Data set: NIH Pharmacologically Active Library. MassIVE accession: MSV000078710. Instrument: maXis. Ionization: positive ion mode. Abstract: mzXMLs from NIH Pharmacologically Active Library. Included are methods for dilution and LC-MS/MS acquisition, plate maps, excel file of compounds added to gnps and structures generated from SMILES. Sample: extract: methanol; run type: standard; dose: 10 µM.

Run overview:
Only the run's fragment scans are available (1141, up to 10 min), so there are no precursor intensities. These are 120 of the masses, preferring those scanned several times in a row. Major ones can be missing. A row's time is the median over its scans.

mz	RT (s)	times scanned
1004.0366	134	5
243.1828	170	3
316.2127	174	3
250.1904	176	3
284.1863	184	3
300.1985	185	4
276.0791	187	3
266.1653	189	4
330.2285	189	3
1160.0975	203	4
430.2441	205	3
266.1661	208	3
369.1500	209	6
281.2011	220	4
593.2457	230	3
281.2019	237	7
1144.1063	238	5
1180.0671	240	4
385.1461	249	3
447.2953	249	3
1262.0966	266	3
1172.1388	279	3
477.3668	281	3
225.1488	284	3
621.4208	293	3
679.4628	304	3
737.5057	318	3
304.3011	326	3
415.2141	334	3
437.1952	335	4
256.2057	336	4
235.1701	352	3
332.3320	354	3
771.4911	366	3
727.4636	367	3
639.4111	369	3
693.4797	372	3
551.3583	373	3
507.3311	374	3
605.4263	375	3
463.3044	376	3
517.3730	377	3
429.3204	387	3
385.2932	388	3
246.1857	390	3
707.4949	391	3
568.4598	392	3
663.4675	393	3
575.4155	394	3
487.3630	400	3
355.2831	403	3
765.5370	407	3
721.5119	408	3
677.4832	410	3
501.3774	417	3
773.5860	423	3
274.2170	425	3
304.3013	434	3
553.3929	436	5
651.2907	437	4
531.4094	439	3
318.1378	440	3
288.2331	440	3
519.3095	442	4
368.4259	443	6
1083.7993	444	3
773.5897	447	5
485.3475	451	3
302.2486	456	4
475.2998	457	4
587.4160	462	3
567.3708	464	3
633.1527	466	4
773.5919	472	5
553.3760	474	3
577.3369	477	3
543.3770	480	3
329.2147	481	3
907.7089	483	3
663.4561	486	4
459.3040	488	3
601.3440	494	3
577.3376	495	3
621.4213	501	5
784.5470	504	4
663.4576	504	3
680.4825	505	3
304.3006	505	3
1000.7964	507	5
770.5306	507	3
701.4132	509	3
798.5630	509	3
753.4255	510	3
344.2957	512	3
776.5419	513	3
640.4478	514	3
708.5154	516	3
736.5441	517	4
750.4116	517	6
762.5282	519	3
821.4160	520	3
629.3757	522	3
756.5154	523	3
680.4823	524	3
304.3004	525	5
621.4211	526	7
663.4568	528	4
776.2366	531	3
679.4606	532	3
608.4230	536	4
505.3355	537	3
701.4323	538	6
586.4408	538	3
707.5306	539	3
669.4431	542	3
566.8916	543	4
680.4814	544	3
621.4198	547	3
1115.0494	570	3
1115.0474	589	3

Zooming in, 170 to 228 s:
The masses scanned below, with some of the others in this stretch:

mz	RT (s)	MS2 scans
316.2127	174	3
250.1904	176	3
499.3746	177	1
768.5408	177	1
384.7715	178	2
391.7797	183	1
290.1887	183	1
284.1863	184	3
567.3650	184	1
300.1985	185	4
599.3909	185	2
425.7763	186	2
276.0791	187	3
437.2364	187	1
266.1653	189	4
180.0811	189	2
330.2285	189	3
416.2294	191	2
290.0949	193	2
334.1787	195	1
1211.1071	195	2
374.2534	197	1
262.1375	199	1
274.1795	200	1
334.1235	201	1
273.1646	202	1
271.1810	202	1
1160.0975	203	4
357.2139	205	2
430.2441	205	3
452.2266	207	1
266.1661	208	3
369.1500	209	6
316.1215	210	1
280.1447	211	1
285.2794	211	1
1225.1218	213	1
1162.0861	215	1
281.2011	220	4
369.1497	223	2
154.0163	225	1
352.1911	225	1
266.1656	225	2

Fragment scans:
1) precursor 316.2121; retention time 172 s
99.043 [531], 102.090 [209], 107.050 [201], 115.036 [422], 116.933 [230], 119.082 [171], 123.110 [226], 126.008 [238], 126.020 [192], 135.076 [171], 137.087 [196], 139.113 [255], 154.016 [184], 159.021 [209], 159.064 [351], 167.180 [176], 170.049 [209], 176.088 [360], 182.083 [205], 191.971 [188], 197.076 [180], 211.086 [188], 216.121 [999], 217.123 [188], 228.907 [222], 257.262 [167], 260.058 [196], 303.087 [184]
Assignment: Best ion formula, uncertain: C16H30NO5+. A better scan would help confirm this. Much of the strong signal is not assigned to this ion.

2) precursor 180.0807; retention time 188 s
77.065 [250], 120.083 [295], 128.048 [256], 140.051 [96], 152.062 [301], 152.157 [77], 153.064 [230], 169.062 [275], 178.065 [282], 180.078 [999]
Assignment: [M+H]+ of C13H9N; best candidate, uncertain: Benzo(f)quinoline, c1ccc2c(c1)ccc1ncccc12.

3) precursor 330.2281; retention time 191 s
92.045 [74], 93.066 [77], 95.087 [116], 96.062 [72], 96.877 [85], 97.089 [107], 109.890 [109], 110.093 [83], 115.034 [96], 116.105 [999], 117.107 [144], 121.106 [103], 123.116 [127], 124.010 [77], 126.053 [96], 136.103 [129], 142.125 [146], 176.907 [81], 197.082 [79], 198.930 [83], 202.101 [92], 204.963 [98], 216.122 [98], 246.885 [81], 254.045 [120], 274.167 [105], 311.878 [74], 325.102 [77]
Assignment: Likely formula C17H31NO5 ([M+H]+, ion C17H32NO5+). A better scan would help confirm this. Estimated probability 0.82.
Fragment ions: 95.087: C7H11+; 116.105: C6H14NO+; 123.116: C9H15+; 126.053: C6H8NO2+; 216.122: C10H18NO4+

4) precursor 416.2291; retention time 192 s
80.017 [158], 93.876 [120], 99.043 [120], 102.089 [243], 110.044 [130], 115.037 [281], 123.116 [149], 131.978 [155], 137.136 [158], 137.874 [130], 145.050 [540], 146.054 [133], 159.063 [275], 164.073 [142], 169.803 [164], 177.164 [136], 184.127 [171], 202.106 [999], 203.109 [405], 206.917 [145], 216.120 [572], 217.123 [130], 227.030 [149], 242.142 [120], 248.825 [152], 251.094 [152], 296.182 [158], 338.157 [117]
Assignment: Ion formula C20H34NO8+; adduct and structure open. A better scan would help confirm this. Much of the strong signal is not assigned to this ion.

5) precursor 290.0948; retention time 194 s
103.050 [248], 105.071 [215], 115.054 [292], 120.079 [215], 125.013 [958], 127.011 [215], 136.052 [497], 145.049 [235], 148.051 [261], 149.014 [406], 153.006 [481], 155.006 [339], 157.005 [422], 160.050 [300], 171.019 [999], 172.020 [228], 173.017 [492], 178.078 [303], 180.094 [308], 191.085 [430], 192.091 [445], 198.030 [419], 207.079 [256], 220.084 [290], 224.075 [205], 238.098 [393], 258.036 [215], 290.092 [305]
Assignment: [M+H]+ of C16H16ClNO2; best candidate, uncertain: SKF-81, Oc1cc2c(c(Cl)c1O)CCNCC2c1ccccc1. Estimated probability 0.61.
Fragment ions: 105.071: C8H9+; 115.054: C9H7+; 120.079: C8H10N+; 125.013: C7H6Cl+; 136.052: C5H11ClNO+; 148.051: C6H11ClNO+; 149.014: C9H6Cl+; 157.005: C7H6ClO2+; 171.019: C8H8ClO2+; 173.017: C11H6Cl+; 191.085: C15H11+; 198.030: C9H9ClNO2+; 207.079: C15H11O+; 290.092: precursor
Possible structures for C16H16ClNO2 [M+H]+ (probability): SKF-81, Oc1cc2c(c(Cl)c1O)CCNCC2c1ccccc1: 0.61; Oc1cc2c(c(Cl)c1O)C(c1ccccc1)CNCC2: 0.03; other: 0.36

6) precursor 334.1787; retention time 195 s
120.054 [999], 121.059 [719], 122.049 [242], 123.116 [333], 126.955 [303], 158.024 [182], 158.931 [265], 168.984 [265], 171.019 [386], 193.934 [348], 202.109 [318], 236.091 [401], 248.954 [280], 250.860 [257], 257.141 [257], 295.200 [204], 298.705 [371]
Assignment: Ion formula C20H25NNaO2+; adduct and structure open. Another ion of the same compound would help confirm this. Much of the strong signal is not assigned to this ion.

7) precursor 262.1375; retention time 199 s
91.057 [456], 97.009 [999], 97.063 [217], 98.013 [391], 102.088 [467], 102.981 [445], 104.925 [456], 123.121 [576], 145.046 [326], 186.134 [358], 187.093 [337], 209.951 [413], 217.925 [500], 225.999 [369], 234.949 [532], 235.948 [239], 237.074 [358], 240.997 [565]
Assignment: Ion formula C14H20N3S+; adduct and structure open. A better scan would help confirm this. Much of the strong signal is not assigned to this ion.

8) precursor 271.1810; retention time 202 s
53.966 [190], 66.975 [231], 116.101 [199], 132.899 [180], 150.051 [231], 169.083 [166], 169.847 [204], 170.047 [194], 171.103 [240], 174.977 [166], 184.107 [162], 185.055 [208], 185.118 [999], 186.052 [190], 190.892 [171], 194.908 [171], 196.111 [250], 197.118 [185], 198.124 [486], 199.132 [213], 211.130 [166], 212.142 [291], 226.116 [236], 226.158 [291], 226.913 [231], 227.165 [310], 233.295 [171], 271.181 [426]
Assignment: Best ion formula, uncertain: C17H23N2O+. A better scan would help confirm this. Much of the strong signal is not assigned to this ion.

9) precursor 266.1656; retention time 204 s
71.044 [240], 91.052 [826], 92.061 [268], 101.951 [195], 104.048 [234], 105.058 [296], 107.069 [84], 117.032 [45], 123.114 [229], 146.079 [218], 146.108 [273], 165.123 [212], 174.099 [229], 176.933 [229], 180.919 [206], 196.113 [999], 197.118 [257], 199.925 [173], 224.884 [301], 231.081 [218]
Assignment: [M+H]+ of C17H19N3: antazoline, c1ccc(CN(CC2=NCCN2)c2ccccc2)cc1. Estimated probability 0.95. Class: Benzene and substituted derivatives.
Fragment ions: 91.052: C7H7+ benzyl/tropylium; 104.048: C7H6N+; 196.113: C14H14N+ from *CN(Cc1ccccc1)c1ccccc1
Possible structures for C17H19N3 [M+H]+ (probability): antazoline, c1ccc(CN(CC2=NCCN2)c2ccccc2)cc1: 0.95; other: 0.05

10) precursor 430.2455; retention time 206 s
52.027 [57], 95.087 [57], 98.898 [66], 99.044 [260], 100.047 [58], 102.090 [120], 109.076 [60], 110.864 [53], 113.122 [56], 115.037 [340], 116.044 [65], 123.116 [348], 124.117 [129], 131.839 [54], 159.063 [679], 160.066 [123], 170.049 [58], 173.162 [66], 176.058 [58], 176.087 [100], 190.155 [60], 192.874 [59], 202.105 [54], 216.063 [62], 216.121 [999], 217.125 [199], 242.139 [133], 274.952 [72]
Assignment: Likely COC(=O)CCC(=O)OCCN1C(C)(C)CC(OC(=O)CCC(=O)OC)CC1(C)C (C21H35NO8, [M+H]+). Estimated probability 0.75.
Fragment ions: 95.087: C7H11+; 99.044: C5H7O2+; 102.090: C5H12NO+; 115.037: C5H7O3+ from *C(=O)CCC(=O)OC; 123.116: C9H15+; 159.063: C7H11O4+ from *CCOC(=O)CCC(=O)OC; 202.105: C9H16NO4+; 216.063: C12H10NO3+; 216.121: C10H18NO4+; 242.139: C12H20NO4+
Possible structures for C21H35NO8 [M+H]+ (probability): COC(=O)CCC(=O)OCCN1C(C)(C)CC(OC(=O)CCC(=O)OC)CC1(C)C: 0.75; other: 0.25

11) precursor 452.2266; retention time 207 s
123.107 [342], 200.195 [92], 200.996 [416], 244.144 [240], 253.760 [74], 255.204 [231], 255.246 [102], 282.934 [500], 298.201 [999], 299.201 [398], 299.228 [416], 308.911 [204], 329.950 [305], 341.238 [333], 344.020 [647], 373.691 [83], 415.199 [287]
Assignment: Comes out with scan 10, and the two masses fit one molecule, C21H35NO8, as [M+H]+ there and [M+Na]+ here. So this ion is probably C21H35NNaO8+.

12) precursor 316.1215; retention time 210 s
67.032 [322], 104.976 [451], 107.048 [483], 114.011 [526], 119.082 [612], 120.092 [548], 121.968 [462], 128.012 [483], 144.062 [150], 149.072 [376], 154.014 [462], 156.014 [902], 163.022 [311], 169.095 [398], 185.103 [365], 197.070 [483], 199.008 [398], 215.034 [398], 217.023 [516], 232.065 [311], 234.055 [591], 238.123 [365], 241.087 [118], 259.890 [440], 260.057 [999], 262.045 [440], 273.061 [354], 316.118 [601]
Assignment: [M+H]+ of C17H18ClN3O; best candidate, uncertain: Bumetrizole, Cc1cc(-n2nc3ccc(Cl)cc3n2)c(O)c(C(C)(C)C)c1.

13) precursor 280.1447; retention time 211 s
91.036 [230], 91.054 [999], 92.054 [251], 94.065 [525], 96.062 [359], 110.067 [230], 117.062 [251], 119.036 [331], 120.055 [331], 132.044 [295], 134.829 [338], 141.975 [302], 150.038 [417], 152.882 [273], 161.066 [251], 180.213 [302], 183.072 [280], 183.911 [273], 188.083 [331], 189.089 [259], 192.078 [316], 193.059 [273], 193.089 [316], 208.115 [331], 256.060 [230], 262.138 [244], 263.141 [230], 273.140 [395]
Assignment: Best ion formula, uncertain: C17H18N3O+. Much of the strong signal is not assigned to this ion.

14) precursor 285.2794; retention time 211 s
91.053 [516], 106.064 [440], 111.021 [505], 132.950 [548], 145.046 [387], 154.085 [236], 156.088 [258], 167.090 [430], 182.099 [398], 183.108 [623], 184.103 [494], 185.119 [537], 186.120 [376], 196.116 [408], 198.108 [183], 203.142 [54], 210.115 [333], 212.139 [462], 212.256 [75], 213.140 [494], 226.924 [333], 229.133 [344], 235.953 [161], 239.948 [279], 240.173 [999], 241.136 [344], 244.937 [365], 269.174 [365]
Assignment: Best ion formula, uncertain: C18H37O2+. A better scan would help confirm this. Much of the strong signal is not assigned to this ion.

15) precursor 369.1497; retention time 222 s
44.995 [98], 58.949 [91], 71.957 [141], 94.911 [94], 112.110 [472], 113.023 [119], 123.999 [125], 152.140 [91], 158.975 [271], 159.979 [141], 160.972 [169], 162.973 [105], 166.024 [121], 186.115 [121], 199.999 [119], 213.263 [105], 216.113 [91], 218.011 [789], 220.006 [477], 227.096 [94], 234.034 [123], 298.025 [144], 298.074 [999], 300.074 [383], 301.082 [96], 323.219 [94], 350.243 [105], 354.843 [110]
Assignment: Likely CN(C(=O)Cc1ccc(Cl)c(Cl)c1)C1CCCCC1N1CCCC1 (C19H26Cl2N2O, [M+H]+). Estimated probability 0.85. Class: Benzene and substituted derivatives.
Fragment ions: 112.110: C7H14N+; 158.975: C7H5Cl2+ from *Cc1ccc(Cl)c(Cl)c1; 162.973: C6H5Cl2O+; 216.113: C11H19ClNO+; 218.011: C9H10Cl2NO+ from *N(C)C(=O)Cc1ccc(Cl)c(Cl)c1; 298.074: C15H18Cl2NO+ from *C1CCCCC1N(C)C(=O)Cc1ccc(Cl)c(Cl)c1
Possible structures for C19H26Cl2N2O [M+H]+ (probability): CN(C(=O)Cc1ccc(Cl)c(Cl)c1)C1CCCCC1N1CCCC1: 0.85; other: 0.15

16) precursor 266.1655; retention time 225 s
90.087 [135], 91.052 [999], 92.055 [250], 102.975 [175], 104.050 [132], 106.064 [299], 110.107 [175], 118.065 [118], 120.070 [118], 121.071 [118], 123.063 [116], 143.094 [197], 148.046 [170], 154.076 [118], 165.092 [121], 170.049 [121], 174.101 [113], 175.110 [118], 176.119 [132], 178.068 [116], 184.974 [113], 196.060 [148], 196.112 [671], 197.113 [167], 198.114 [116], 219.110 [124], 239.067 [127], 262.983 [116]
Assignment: Ion formula C17H20N3+; adduct and structure open. Much of the strong signal is not assigned to this ion.

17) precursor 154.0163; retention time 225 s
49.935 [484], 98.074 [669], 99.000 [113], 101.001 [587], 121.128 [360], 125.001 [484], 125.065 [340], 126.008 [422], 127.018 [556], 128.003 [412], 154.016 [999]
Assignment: Best ion formula, uncertain: C6H5ClN3+. A better scan would help confirm this. Much of the strong signal is not assigned to this ion.

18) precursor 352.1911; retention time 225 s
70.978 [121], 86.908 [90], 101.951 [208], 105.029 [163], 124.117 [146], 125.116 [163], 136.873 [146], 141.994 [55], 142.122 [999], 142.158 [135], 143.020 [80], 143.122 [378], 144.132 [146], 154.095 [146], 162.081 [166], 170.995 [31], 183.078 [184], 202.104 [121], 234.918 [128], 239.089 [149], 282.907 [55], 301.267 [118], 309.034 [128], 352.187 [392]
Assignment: Ion formula C22H26NO3+; adduct and structure open. Much of the strong signal is not assigned to this ion.

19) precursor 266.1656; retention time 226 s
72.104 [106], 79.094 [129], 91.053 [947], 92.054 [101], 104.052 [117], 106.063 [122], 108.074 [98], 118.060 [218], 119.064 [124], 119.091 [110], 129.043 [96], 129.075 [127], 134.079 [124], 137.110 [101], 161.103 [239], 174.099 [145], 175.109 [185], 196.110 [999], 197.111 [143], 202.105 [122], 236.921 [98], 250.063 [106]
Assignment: [M+H]+ of C17H19N3: antazoline, c1ccc(CN(CC2=NCCN2)c2ccccc2)cc1. Estimated probability 0.95. Class: Benzene and substituted derivatives.
Fragment ions: 91.053: C7H7+ benzyl/tropylium; 106.063: C7H8N+; 129.043: C8H5N2+; 196.110: C14H14N+ from *CN(Cc1ccccc1)c1ccccc1
Possible structures for C17H19N3 [M+H]+ (probability): antazoline, c1ccc(CN(CC2=NCCN2)c2ccccc2)cc1: 0.95; other: 0.05

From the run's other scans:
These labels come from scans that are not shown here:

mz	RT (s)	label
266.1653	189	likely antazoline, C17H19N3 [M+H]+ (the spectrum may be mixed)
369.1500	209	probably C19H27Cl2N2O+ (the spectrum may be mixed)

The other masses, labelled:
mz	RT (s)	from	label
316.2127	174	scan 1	tentatively C16H30NO5+ (the spectrum may be mixed)
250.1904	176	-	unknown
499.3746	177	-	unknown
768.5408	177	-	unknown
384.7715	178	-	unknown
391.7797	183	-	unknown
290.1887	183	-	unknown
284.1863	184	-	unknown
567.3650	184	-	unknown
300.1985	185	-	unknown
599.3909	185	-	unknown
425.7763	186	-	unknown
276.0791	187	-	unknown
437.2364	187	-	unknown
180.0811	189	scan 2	tentatively Benzo(f)quinoline, C13H9N [M+H]+
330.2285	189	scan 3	probably C17H31NO5 [M+H]+
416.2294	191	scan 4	probably C20H34NO8+ (the spectrum may be mixed)
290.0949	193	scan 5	tentatively SKF-81, C16H16ClNO2 [M+H]+
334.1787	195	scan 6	probably C20H25NNaO2+ (the spectrum may be mixed)
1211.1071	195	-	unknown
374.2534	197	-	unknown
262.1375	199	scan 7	probably C14H20N3S+ (the spectrum may be mixed)
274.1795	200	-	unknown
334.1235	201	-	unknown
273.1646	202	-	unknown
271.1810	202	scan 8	tentatively C17H23N2O+ (the spectrum may be mixed)
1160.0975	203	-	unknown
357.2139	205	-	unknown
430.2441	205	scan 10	likely COC(=O)CCC(=O)OCCN1C(C)(C)CC(OC(=O)CCC(=O)OC)CC1(C)C, C21H35NO8 [M+H]+, usually a lab contaminant
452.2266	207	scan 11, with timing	probably [M+Na]+ of the molecule that gives 430.2441 (C21H35NO8), usually a lab contaminant
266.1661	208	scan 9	antazoline, C17H19N3 [M+H]+
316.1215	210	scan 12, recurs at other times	tentatively Bumetrizole, C17H18ClN3O [M+H]+, usually a lab contaminant (perhaps background, or a peak's tail)
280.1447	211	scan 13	tentatively C17H18N3O+ (the spectrum may be mixed)
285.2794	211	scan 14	tentatively C18H37O2+ (the spectrum may be mixed)
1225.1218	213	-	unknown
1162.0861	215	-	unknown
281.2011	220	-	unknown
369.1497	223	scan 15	likely CN(C(=O)Cc1ccc(Cl)c(Cl)c1)C1CCCCC1N1CCCC1, C19H26Cl2N2O [M+H]+
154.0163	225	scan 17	tentatively C6H5ClN3+ (the spectrum may be mixed)
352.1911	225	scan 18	probably C22H26NO3+ (the spectrum may be mixed)
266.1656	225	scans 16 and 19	antazoline, C17H19N3 [M+H]+

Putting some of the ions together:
- At 205 s, 2 masses probably come from one molecule, likely COC(=O)CCC(=O)OCCN1C(C)(C)CC(OC(=O)CCC(=O)OC)CC1(C)C (C21H35NO8), usually a lab contaminant: 430.2441 [M+H]+ and 452.2266 [M+Na]+.